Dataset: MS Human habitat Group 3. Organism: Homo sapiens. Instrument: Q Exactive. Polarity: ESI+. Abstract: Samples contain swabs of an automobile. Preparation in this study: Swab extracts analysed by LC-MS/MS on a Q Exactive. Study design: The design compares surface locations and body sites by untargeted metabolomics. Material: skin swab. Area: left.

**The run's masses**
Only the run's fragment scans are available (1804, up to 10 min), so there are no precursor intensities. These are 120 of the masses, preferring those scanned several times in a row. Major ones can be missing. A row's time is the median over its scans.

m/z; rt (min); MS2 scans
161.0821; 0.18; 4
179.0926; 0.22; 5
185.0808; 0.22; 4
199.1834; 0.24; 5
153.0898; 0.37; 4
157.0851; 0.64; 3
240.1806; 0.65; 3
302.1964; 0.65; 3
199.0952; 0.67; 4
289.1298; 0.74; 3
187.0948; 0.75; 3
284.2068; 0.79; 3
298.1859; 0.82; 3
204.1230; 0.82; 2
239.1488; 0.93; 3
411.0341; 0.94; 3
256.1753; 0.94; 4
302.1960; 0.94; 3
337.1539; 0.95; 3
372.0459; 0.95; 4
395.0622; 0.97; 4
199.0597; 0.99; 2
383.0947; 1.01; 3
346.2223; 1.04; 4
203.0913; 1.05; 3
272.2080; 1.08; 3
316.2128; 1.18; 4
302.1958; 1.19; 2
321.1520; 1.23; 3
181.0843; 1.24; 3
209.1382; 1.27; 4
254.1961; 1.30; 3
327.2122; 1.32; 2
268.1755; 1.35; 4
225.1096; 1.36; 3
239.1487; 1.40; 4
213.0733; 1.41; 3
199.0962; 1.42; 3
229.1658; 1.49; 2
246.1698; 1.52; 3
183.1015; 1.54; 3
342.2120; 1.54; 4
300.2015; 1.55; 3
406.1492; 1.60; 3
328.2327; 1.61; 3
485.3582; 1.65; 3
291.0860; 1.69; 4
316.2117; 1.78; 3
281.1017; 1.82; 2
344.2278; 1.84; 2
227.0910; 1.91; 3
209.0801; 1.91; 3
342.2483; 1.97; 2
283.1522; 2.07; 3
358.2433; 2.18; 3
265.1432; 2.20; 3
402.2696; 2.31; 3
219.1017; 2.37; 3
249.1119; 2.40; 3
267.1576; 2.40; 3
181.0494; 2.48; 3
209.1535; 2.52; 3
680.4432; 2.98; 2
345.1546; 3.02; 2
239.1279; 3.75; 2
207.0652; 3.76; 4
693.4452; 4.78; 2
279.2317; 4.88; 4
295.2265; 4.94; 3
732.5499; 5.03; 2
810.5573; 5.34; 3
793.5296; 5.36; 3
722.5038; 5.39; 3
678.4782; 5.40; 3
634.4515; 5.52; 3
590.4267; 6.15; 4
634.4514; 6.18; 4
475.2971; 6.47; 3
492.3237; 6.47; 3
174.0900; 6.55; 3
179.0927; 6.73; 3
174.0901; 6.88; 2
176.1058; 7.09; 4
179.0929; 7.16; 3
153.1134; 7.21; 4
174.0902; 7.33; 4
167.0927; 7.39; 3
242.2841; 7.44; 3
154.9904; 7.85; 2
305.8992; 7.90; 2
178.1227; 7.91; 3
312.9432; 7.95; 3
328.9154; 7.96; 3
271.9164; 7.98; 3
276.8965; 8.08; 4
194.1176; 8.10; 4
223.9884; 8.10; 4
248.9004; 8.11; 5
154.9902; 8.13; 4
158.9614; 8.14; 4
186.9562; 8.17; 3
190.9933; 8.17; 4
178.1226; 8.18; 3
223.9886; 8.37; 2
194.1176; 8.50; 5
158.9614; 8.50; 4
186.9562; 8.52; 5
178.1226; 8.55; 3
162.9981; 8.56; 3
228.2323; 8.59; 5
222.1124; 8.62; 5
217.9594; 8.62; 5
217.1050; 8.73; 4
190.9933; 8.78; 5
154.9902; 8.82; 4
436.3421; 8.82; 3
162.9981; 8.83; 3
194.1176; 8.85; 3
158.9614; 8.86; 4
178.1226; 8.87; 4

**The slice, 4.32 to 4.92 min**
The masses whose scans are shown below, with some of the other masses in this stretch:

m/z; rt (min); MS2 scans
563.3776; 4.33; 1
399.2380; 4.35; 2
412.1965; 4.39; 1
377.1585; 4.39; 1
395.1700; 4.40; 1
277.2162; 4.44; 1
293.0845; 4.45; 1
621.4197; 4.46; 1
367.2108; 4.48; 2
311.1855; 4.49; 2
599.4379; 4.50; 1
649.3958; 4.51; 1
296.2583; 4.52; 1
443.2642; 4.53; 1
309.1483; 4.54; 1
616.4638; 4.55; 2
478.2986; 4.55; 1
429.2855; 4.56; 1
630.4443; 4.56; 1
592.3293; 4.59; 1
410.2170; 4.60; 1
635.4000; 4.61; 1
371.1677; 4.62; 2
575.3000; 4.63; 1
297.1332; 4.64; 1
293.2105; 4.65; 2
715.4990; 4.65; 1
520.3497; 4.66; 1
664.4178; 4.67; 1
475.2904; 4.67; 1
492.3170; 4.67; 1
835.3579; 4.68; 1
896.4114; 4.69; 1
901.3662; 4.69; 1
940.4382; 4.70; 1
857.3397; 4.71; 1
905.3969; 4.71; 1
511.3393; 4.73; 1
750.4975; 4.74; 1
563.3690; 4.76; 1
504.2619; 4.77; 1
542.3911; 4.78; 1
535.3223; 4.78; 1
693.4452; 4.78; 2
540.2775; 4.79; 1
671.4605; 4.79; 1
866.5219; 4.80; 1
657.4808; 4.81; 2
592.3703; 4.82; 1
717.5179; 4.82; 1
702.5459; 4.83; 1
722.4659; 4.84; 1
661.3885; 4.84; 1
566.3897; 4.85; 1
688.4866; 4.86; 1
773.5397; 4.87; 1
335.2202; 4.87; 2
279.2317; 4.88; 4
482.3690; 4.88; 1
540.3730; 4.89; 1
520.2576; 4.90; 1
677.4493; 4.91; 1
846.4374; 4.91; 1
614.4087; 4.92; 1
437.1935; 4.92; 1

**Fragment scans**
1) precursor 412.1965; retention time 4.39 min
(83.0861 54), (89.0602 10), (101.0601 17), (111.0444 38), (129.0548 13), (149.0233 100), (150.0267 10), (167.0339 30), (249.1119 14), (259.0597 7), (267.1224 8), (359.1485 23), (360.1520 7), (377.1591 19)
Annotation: Likely formula C20H26O8 ([M+NH4]+, ion C20H30NO8+). (p = 0.93).
Assigned peaks:
  m/z 83.0861 C6H11+
  m/z 89.0602 C4H9O2+
  m/z 101.0601 C5H9O2+
  m/z 111.0444 C6H7O2+
  m/z 129.0548 C6H9O3+
  m/z 149.0233 C8H5O3+
  m/z 167.0339 C8H7O4+
  m/z 249.1119 C14H17O4+
  m/z 267.1224 C14H19O5+
  m/z 359.1485 C20H23O6+ loss of 2 H2O + NH3
  m/z 377.1591 C20H25O7+ loss of H2O + NH3

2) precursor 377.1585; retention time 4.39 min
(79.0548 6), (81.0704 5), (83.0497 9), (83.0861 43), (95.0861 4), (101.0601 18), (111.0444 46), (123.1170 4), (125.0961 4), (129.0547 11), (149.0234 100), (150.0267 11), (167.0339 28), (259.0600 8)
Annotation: Comes out with scan 1, and together they fit one molecule, C20H26O8, as [M+NH4]+ there and [M+H-H2O]+ here. So this ion is probably C20H25O7+.
Assigned peaks:
  m/z 79.0548 C6H7+
  m/z 81.0704 C6H9+
  m/z 83.0497 C5H7O+
  m/z 83.0861 C6H11+
  m/z 95.0861 C7H11+
  m/z 101.0601 C5H9O2+
  m/z 111.0444 C6H7O2+
  m/z 123.1170 C9H15+
  m/z 125.0961 C8H13O+
  m/z 129.0547 C6H9O3+
  m/z 149.0234 C8H5O3+
  m/z 167.0339 C8H7O4+
  m/z 259.0600 C14H11O5+

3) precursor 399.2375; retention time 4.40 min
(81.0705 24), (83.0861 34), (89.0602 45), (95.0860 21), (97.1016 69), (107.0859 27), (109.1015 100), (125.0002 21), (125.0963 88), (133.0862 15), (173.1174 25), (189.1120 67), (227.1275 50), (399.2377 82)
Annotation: Composition C21H35O7+; not identified further. (p = 0.94).
Assigned peaks:
  m/z 81.0705 C6H9+
  m/z 83.0861 C6H11+
  m/z 89.0602 C4H9O2+
  m/z 95.0860 C7H11+
  m/z 97.1016 C7H13+
  m/z 107.0859 C8H11+
  m/z 109.1015 C8H13+
  m/z 125.0963 C8H13O+
  m/z 173.1174 C9H17O3+
  m/z 189.1120 C9H17O4+
  m/z 227.1275 C12H19O4+
  m/z 399.2377 C21H35O7+ (precursor)

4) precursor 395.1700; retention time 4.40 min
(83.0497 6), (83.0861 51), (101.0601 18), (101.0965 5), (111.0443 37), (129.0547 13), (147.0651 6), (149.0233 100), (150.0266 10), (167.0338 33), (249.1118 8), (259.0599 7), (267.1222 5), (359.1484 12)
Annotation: Elutes with scan 1, and the two masses fit one molecule, C20H26O8, as [M+NH4]+ there and [M+H]+ here. That would make the ion C20H27O8+.
Assigned peaks:
  m/z 83.0497 C5H7O+
  m/z 83.0861 C6H11+
  m/z 101.0601 C5H9O2+
  m/z 101.0965 C6H13O+
  m/z 111.0443 C6H7O2+
  m/z 129.0547 C6H9O3+
  m/z 147.0651 C6H11O4+
  m/z 149.0233 C8H5O3+
  m/z 167.0338 C8H7O4+
  m/z 249.1118 C14H17O4+
  m/z 267.1222 C14H19O5+
  m/z 359.1484 C20H23O6+ loss of 2 H2O

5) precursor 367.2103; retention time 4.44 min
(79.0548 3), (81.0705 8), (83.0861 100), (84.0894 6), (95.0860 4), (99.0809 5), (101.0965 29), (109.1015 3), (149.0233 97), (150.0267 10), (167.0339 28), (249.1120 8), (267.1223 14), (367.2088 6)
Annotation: Likely formula C20H30O6 ([M+H]+, ion C20H31O6+). (p = 0.93).
Assigned peaks:
  m/z 81.0705 C6H9+
  m/z 83.0861 C6H11+
  m/z 95.0860 C7H11+
  m/z 99.0809 C6H11O+
  m/z 101.0965 C6H13O+
  m/z 149.0233 C8H5O3+
  m/z 167.0339 C8H7O4+
  m/z 249.1120 C14H17O4+
  m/z 267.1223 C14H19O5+
  m/z 367.2088 C20H31O6+ (precursor)
Candidates for C20H30O6 [M+H]+, with the chance of each:
  0.14 bis(6-hydroxyhexyl) benzene-1,3-dicarboxylate, O=C(OCCCCCCO)c1cccc(C(=O)OCCCCCCO)c1
  0.07 bis(6-hydroxyhexyl) benzene-1,4-dicarboxylate, O=C(OCCCCCCO)c1ccc(C(=O)OCCCCCCO)cc1
  0.79 something else

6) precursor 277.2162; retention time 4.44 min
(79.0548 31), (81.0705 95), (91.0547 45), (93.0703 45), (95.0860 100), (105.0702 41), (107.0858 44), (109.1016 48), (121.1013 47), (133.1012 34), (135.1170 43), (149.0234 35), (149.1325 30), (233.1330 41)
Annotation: C18H30O3, [M+H-H2O]+: FA 18:3;O or an isomer (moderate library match).
Assigned peaks:
  m/z 79.0548 C6H7+
  m/z 81.0705 C6H9+
  m/z 91.0547 C7H7+
  m/z 93.0703 C7H9+
  m/z 95.0860 C7H11+
  m/z 105.0702 C8H9+
  m/z 107.0858 C8H11+
  m/z 109.1016 C8H13+
  m/z 121.1013 C9H13+
  m/z 135.1170 C10H15+
  m/z 149.1325 C11H17+

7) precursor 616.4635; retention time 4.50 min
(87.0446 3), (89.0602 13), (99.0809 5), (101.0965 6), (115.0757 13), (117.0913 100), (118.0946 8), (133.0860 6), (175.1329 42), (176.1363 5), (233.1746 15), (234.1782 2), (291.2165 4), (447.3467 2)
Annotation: [M+NH4]+ of C30H62O11: PPG (10), CC(O)COC(C)COC(C)COC(C)COC(C)COC(C)COC(C)COC(C)COC(C)COC(C)CO, or an isomer much like it. (p = 0.93). Likely class: Organooxygen compounds.
Assigned peaks:
  m/z 89.0602 C4H9O2+
  m/z 99.0809 C6H11O+
  m/z 101.0965 C6H13O+
  m/z 115.0757 C6H11O2+
  m/z 117.0913 C6H13O2+
  m/z 175.1329 C9H19O3+
  m/z 233.1746 C12H25O4+
  m/z 291.2165 C15H31O5+
Candidates for C30H62O11 [M+NH4]+, with the chance of each:
  0.47 PPG (10), CC(O)COC(C)COC(C)COC(C)COC(C)COC(C)COC(C)COC(C)COC(C)COC(C)CO
  0.10 CC(O)COC(C)COC(C)COC(C)COC(C)COCC(C)OCC(C)OCC(C)OCC(C)OCC(C)O
  0.43 something else

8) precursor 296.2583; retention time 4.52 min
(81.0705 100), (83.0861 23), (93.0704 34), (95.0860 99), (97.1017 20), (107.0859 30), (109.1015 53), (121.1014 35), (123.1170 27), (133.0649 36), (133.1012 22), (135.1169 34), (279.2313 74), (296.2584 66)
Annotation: Composition C18H34NO2+; not identified further. (p = 1.00).
Assigned peaks:
  m/z 81.0705 C6H9+
  m/z 83.0861 C6H11+
  m/z 93.0704 C7H9+
  m/z 95.0860 C7H11+
  m/z 97.1017 C7H13+
  m/z 107.0859 C8H11+
  m/z 109.1015 C8H13+
  m/z 121.1014 C9H13+
  m/z 123.1170 C9H15+
  m/z 133.0649 C9H9O+
  m/z 135.1169 C10H15+
  m/z 279.2313 C18H31O2+ loss of NH3
  m/z 296.2584 C18H34NO2+ (precursor)

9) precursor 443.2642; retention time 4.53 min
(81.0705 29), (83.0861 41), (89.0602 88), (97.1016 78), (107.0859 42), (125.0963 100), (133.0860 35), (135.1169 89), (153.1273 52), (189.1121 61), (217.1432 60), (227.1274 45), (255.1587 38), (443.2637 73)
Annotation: Composition C23H39O8+; not identified further. (p = 0.93).
Assigned peaks:
  m/z 81.0705 C6H9+
  m/z 83.0861 C6H11+
  m/z 89.0602 C4H9O2+
  m/z 97.1016 C7H13+
  m/z 107.0859 C8H11+
  m/z 125.0963 C8H13O+
  m/z 135.1169 C10H15+
  m/z 153.1273 C10H17O+
  m/z 189.1121 C9H17O4+
  m/z 217.1432 C11H21O4+
  m/z 227.1274 C12H19O4+
  m/z 255.1587 C14H23O4+
  m/z 443.2637 C23H39O8+ (precursor)

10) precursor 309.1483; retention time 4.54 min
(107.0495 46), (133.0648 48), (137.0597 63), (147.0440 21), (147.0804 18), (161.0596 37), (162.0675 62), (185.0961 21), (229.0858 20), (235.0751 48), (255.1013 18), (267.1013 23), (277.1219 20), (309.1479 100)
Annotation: Composition C20H21O3+; not identified further. (p = 0.98).
Assigned peaks:
  m/z 107.0495 C7H7O+
  m/z 133.0648 C9H9O+
  m/z 137.0597 C8H9O2+
  m/z 147.0440 C9H7O2+
  m/z 147.0804 C10H11O+
  m/z 161.0596 C10H9O2+
  m/z 162.0675 C10H10O2+•
  m/z 185.0961 C13H13O+
  m/z 229.0858 C14H13O3+ loss of C6H8
  m/z 235.0751 C16H11O2+ loss of C4H10O
  m/z 255.1013 C16H15O3+ loss of C4H6
  m/z 267.1013 C17H15O3+ loss of C3H6
  m/z 277.1219 C19H17O2+ loss of CH4O
  m/z 309.1479 C20H21O3+ (precursor)

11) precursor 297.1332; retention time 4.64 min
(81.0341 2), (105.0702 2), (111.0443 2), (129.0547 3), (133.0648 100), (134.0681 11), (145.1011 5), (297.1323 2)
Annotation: Likely formula C15H20O6 ([M+H]+, ion C15H21O6+). (p = 0.93).
Assigned peaks:
  m/z 133.0648 C9H9O+
  m/z 145.1011 C11H13+
  m/z 297.1323 C15H21O6+ (precursor)

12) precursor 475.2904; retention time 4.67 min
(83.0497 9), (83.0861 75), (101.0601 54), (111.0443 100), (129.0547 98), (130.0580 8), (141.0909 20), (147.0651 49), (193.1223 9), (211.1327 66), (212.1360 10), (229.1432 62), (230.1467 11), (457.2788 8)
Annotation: Likely formula C24H42O9 ([M+H]+, ion C24H43O9+). (p = 0.94).
Assigned peaks:
  m/z 83.0497 C5H7O+
  m/z 83.0861 C6H11+
  m/z 101.0601 C5H9O2+
  m/z 111.0443 C6H7O2+
  m/z 129.0547 C6H9O3+
  m/z 141.0909 C8H13O2+
  m/z 147.0651 C6H11O4+
  m/z 193.1223 C12H17O2+
  m/z 211.1327 C12H19O3+
  m/z 229.1432 C12H21O4+
  m/z 457.2788 C24H41O8+ loss of H2O
Candidates for C24H42O9 [M+H]+, with the chance of each:
  0.12 O=C(O)CCCCC(=O)OCCCCCCOC(=O)CCCCC(=O)OCCCCCCO (in silico)
  0.88 something else

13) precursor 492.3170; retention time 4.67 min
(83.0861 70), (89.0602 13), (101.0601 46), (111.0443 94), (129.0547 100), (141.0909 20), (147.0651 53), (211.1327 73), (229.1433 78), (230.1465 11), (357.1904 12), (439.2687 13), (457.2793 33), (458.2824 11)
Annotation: Comes out with scan 12, and the two masses fit one molecule, C24H42O9, as [M+H]+ there and [M+NH4]+ here. The ion is then C24H46NO9+.
Assigned peaks:
  m/z 83.0861 C6H11+
  m/z 89.0602 C4H9O2+
  m/z 101.0601 C5H9O2+
  m/z 111.0443 C6H7O2+
  m/z 129.0547 C6H9O3+
  m/z 141.0909 C8H13O2+
  m/z 147.0651 C6H11O4+
  m/z 211.1327 C12H19O3+
  m/z 229.1433 C12H21O4+
  m/z 439.2687 C24H39O7+ loss of 2 H2O + NH3
  m/z 457.2793 C24H41O8+ loss of H2O + NH3
Candidates for C24H42O9 [M+NH4]+, with the chance of each:
  0.15 O=C(O)CCCCC(=O)OCCCCCCOC(=O)CCCCC(=O)OCCCCCCO (in silico)
  0.85 something else

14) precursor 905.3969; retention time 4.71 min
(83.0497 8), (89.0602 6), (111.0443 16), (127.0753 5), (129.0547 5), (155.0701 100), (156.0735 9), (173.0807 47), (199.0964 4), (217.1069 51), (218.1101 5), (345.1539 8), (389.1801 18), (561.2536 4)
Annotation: Small ions: 155.0701 C8H11O3+, 129.0547 C6H9O3+, 127.0753 C7H11O2+, 111.0443 C6H7O2+, 89.0602 C4H9O2+, 83.0497 C5H7O+.

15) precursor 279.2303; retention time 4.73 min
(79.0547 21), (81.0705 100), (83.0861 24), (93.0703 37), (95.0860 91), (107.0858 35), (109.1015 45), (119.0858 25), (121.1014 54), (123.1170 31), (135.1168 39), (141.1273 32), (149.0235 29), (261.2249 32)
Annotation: Composition C18H31O2+; not identified further. (p = 1.00). Likely class: Fatty Acyls.
Assigned peaks:
  m/z 79.0547 C6H7+
  m/z 81.0705 C6H9+
  m/z 83.0861 C6H11+
  m/z 93.0703 C7H9+
  m/z 95.0860 C7H11+
  m/z 107.0858 C8H11+
  m/z 109.1015 C8H13+
  m/z 119.0858 C9H11+
  m/z 121.1014 C9H13+
  m/z 123.1170 C9H15+
  m/z 135.1168 C10H15+
  m/z 141.1273 C9H17O+

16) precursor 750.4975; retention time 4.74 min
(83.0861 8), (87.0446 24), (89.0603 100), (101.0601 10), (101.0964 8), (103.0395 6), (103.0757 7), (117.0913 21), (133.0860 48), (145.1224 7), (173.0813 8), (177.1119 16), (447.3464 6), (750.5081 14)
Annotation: Small ions: 173.0813 C8H13O4+, 145.1224 C8H17O2+, 117.0913 C6H13O2+, 103.0757 C5H11O2+, 103.0395 C4H7O3+, 101.0964 C6H13O+, 101.0601 C5H9O2+, 89.0603 C4H9O2+, 87.0446 C4H7O2+, 83.0861 C6H11+.

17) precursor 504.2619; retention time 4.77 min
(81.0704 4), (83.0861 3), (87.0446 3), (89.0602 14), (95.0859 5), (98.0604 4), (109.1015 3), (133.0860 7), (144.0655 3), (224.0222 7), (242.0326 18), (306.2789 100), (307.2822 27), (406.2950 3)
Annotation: Ion formula probably C24H42NO8S+. (p = 0.56).
Assigned peaks:
  m/z 89.0602 C4H9O2+
  m/z 95.0859 C7H11+
  m/z 98.0604 C5H8NO+
  m/z 224.0222 C6H10NO6S+
  m/z 242.0326 C6H12NO7S+
  m/z 306.2789 C20H36NO+
Candidates, with the chance of each:
  0.20 CCCCCCCCCCCCCC=CC=CC(=O)NCCOC(=O)CC(C(=O)O)S(=O)(=O)O as [M+H]+
  0.03 CCCCCCC(O)CC=CCCCCCCCC(=O)NCCOC(=O)C(CC(=O)O)S(=O)(=O)O as [M+H-H2O]+
  0.77 something else

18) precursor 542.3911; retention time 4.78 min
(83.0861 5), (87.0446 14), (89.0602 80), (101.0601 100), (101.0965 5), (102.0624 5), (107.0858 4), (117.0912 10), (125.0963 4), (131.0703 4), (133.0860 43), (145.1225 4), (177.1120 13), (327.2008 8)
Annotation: Ion formula probably C26H56NO10+. (p = 0.64).
Assigned peaks:
  m/z 83.0861 C6H11+
  m/z 87.0446 C4H7O2+
  m/z 89.0602 C4H9O2+
  m/z 101.0601 C5H9O2+
  m/z 101.0965 C6H13O+
  m/z 117.0912 C6H13O2+
  m/z 125.0963 C8H13O+
  m/z 327.2008 C14H31O8+

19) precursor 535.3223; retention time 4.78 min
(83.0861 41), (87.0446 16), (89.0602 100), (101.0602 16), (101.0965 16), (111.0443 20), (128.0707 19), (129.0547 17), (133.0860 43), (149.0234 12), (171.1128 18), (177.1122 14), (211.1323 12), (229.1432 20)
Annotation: Candidate ion formulas, none certain: C25H47N2O10+, score 0.49. Small ions: 171.1128 C8H15N2O2+, 129.0547 C6H9O3+, 128.0707 C6H10NO2+, 111.0443 C6H7O2+, 101.0965 C6H13O+, 101.0602 C5H9O2+, 89.0602 C4H9O2+, 87.0446 C4H7O2+, 83.0861 C6H11+.

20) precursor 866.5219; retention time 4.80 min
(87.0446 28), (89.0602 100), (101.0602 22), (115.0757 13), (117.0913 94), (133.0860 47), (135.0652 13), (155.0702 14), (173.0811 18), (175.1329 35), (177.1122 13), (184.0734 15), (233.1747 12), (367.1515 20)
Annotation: Small ions: 173.0811 C8H13O4+, 155.0702 C8H11O3+, 135.0652 C5H11O4+, 117.0913 C6H13O2+, 115.0757 C6H11O2+, 101.0602 C5H9O2+, 89.0602 C4H9O2+, 87.0446 C4H7O2+.

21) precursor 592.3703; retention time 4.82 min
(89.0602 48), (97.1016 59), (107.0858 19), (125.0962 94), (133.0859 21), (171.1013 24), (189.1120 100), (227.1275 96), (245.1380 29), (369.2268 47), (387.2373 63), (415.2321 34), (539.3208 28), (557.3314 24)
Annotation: Likely formula C29H50O11 ([M+NH4]+, ion C29H54NO11+). (p = 0.98).
Assigned peaks:
  m/z 89.0602 C4H9O2+
  m/z 97.1016 C7H13+
  m/z 107.0858 C8H11+
  m/z 125.0962 C8H13O+
  m/z 171.1013 C9H15O3+
  m/z 189.1120 C9H17O4+
  m/z 227.1275 C12H19O4+
  m/z 245.1380 C12H21O5+
  m/z 369.2268 C20H33O6+
  m/z 387.2373 C20H35O7+
  m/z 415.2321 C21H35O8+
  m/z 539.3208 C29H47O9+ loss of 2 H2O + NH3
  m/z 557.3314 C29H49O10+ loss of H2O + NH3

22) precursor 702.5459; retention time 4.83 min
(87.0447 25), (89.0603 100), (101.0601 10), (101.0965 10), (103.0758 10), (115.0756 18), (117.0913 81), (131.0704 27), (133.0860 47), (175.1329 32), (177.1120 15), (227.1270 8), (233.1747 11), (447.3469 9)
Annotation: Small ions: 131.0704 C6H11O3+, 117.0913 C6H13O2+, 115.0756 C6H11O2+, 103.0758 C5H11O2+, 101.0965 C6H13O+, 101.0601 C5H9O2+, 89.0603 C4H9O2+, 87.0447 C4H7O2+.

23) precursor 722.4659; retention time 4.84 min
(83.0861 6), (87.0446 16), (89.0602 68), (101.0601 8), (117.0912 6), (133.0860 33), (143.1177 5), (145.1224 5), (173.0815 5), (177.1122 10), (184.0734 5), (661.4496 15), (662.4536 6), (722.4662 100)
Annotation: Small ions: 173.0815 C8H13O4+, 145.1224 C8H17O2+, 143.1177 C7H15N2O+, 117.0912 C6H13O2+, 101.0601 C5H9O2+, 89.0602 C4H9O2+, 87.0446 C4H7O2+, 83.0861 C6H11+.

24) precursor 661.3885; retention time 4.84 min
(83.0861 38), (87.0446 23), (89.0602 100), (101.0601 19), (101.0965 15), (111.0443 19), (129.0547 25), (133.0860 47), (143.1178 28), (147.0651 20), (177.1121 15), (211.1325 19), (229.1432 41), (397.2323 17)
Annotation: Small ions: 143.1178 C7H15N2O+, 129.0547 C6H9O3+, 111.0443 C6H7O2+, 101.0965 C6H13O+, 101.0601 C5H9O2+, 89.0602 C4H9O2+, 87.0446 C4H7O2+, 83.0861 C6H11+.

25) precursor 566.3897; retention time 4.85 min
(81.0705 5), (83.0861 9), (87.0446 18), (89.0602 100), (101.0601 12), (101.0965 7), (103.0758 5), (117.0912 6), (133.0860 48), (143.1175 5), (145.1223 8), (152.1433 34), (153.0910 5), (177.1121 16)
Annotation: Likely formula C28H55NO10 ([M+H]+, ion C28H56NO10+). (p = 0.76).
Assigned peaks:
  m/z 81.0705 C6H9+
  m/z 83.0861 C6H11+
  m/z 87.0446 C4H7O2+
  m/z 89.0602 C4H9O2+
  m/z 101.0601 C5H9O2+
  m/z 101.0965 C6H13O+
  m/z 103.0758 C5H11O2+
  m/z 117.0912 C6H13O2+
  m/z 145.1223 C8H17O2+
  m/z 152.1433 C10H18N+
  m/z 153.0910 C9H13O2+
Candidates, with the chance of each:
  0.18 C1CCC2OCCOCCOCCOCCOC3CCCCC3OCCOCCOCCOCCOC2C1 as [M+NH4]+
  0.04 CC(C)CCOCCOCCOCCOCCOCCOCCOCCOCCC(=O)NCCC(=O)C(C)C as [M+H]+
  0.78 something else

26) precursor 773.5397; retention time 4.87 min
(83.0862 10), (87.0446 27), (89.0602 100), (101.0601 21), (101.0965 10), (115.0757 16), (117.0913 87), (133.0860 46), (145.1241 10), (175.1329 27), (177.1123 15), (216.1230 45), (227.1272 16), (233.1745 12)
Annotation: Small ions: 117.0913 C6H13O2+, 115.0757 C6H11O2+, 101.0965 C6H13O+, 101.0601 C5H9O2+, 89.0602 C4H9O2+, 87.0446 C4H7O2+, 83.0862 C6H11+.

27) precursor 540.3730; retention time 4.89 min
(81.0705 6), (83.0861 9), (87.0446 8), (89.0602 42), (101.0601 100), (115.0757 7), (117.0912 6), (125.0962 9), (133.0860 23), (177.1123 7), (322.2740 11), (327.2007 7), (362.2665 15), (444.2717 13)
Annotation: Candidate ion formulas, none certain: C26H54NO10+, score 0.67. Top candidate: [M+NH4]+ of C26H50O10. Assuming C26H54NO10+: assigned ions: 327.2007 C14H31O8+, 125.0962 C8H13O+, 117.0912 C6H13O2+, 115.0757 C6H11O2+, 101.0601 C5H9O2+, 89.0602 C4H9O2+, 87.0446 C4H7O2+, 83.0861 C6H11+, 81.0705 C6H9+.

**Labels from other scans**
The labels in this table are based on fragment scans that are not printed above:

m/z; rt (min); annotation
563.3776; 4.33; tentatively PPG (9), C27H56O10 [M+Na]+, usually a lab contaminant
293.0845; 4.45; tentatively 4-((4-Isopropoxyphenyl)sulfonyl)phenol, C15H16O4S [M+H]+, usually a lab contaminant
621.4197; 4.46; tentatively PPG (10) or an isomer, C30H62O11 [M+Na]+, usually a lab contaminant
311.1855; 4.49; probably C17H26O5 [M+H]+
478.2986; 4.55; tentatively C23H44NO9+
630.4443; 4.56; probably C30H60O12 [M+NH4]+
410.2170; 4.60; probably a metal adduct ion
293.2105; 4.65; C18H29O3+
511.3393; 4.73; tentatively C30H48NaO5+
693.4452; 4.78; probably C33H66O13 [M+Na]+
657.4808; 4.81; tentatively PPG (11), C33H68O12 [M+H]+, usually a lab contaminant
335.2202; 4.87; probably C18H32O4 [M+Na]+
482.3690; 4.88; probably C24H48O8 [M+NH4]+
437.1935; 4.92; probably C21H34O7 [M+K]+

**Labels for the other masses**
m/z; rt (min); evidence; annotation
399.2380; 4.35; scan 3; C21H35O7+
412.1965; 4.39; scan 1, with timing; probably [M+NH4]+ of the molecule that gives 395.1700 (C20H26O8)
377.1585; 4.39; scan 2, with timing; probably [M+H-H2O]+ of the molecule that gives 395.1700 (C20H26O8)
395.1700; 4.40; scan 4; probably C20H26O8 [M+H]+
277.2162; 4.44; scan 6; tentatively FA 18:3;O or an isomer, C18H30O3 [M+H-H2O]+
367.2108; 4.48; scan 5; probably C20H30O6 [M+H]+
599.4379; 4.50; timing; probably [M+H]+ of the molecule that gives 616.4638 (PPG (10) or an isomer), usually a lab contaminant
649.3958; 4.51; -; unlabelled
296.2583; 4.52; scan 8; C18H34NO2+
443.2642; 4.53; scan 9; C23H39O8+
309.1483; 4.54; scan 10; C20H21O3+
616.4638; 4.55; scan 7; PPG (10) or an isomer, C30H62O11 [M+NH4]+, usually a lab contaminant
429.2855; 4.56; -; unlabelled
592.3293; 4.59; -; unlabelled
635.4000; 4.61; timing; probably [M+Na]+ of the molecule that gives 630.4443 (C30H60O12)
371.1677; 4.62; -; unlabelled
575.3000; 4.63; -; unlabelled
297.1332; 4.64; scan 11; probably C15H20O6 [M+H]+
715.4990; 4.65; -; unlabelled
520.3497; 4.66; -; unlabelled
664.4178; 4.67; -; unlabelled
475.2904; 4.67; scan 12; probably C24H42O9 [M+H]+
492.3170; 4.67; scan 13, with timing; probably [M+NH4]+ of the molecule that gives 475.2904 (C24H42O9)
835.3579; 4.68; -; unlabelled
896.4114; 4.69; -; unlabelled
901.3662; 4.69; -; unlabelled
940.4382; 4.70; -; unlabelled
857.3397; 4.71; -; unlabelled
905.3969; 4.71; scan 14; unlabelled
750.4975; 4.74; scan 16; unlabelled
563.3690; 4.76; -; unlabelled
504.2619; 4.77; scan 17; tentatively C24H42NO8S+
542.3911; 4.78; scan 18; tentatively C26H56NO10+
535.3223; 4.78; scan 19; unlabelled
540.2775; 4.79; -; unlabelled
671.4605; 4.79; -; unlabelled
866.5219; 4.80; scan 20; unlabelled
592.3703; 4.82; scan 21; probably C29H50O11 [M+NH4]+
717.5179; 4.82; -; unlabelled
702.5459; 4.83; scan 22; unlabelled
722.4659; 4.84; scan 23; unlabelled
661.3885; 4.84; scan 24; unlabelled
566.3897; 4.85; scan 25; probably C28H55NO10 [M+H]+
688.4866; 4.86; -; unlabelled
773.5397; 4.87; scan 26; unlabelled
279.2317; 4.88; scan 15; C18H31O2+
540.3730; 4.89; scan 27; unlabelled
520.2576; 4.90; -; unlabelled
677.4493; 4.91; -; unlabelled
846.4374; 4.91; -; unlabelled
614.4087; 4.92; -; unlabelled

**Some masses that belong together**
- At 4.40 min, 3 masses probably come from one molecule, C20H26O8: 395.1700 [M+H]+, 412.1965 [M+NH4]+ and 377.1585 [M+H-H2O]+.
- At 4.55 min, 2 masses probably come from one molecule, PPG (10) or an isomer (C30H62O11), usually a lab contaminant: 616.4638 [M+NH4]+ and 599.4379 [M+H]+.
- At 4.56 min, 2 masses probably come from one molecule, C30H60O12: 630.4443 [M+NH4]+ and 635.4000 [M+Na]+.
- At 4.67 min, 2 masses probably come from one molecule, C24H42O9: 475.2904 [M+H]+ and 492.3170 [M+NH4]+.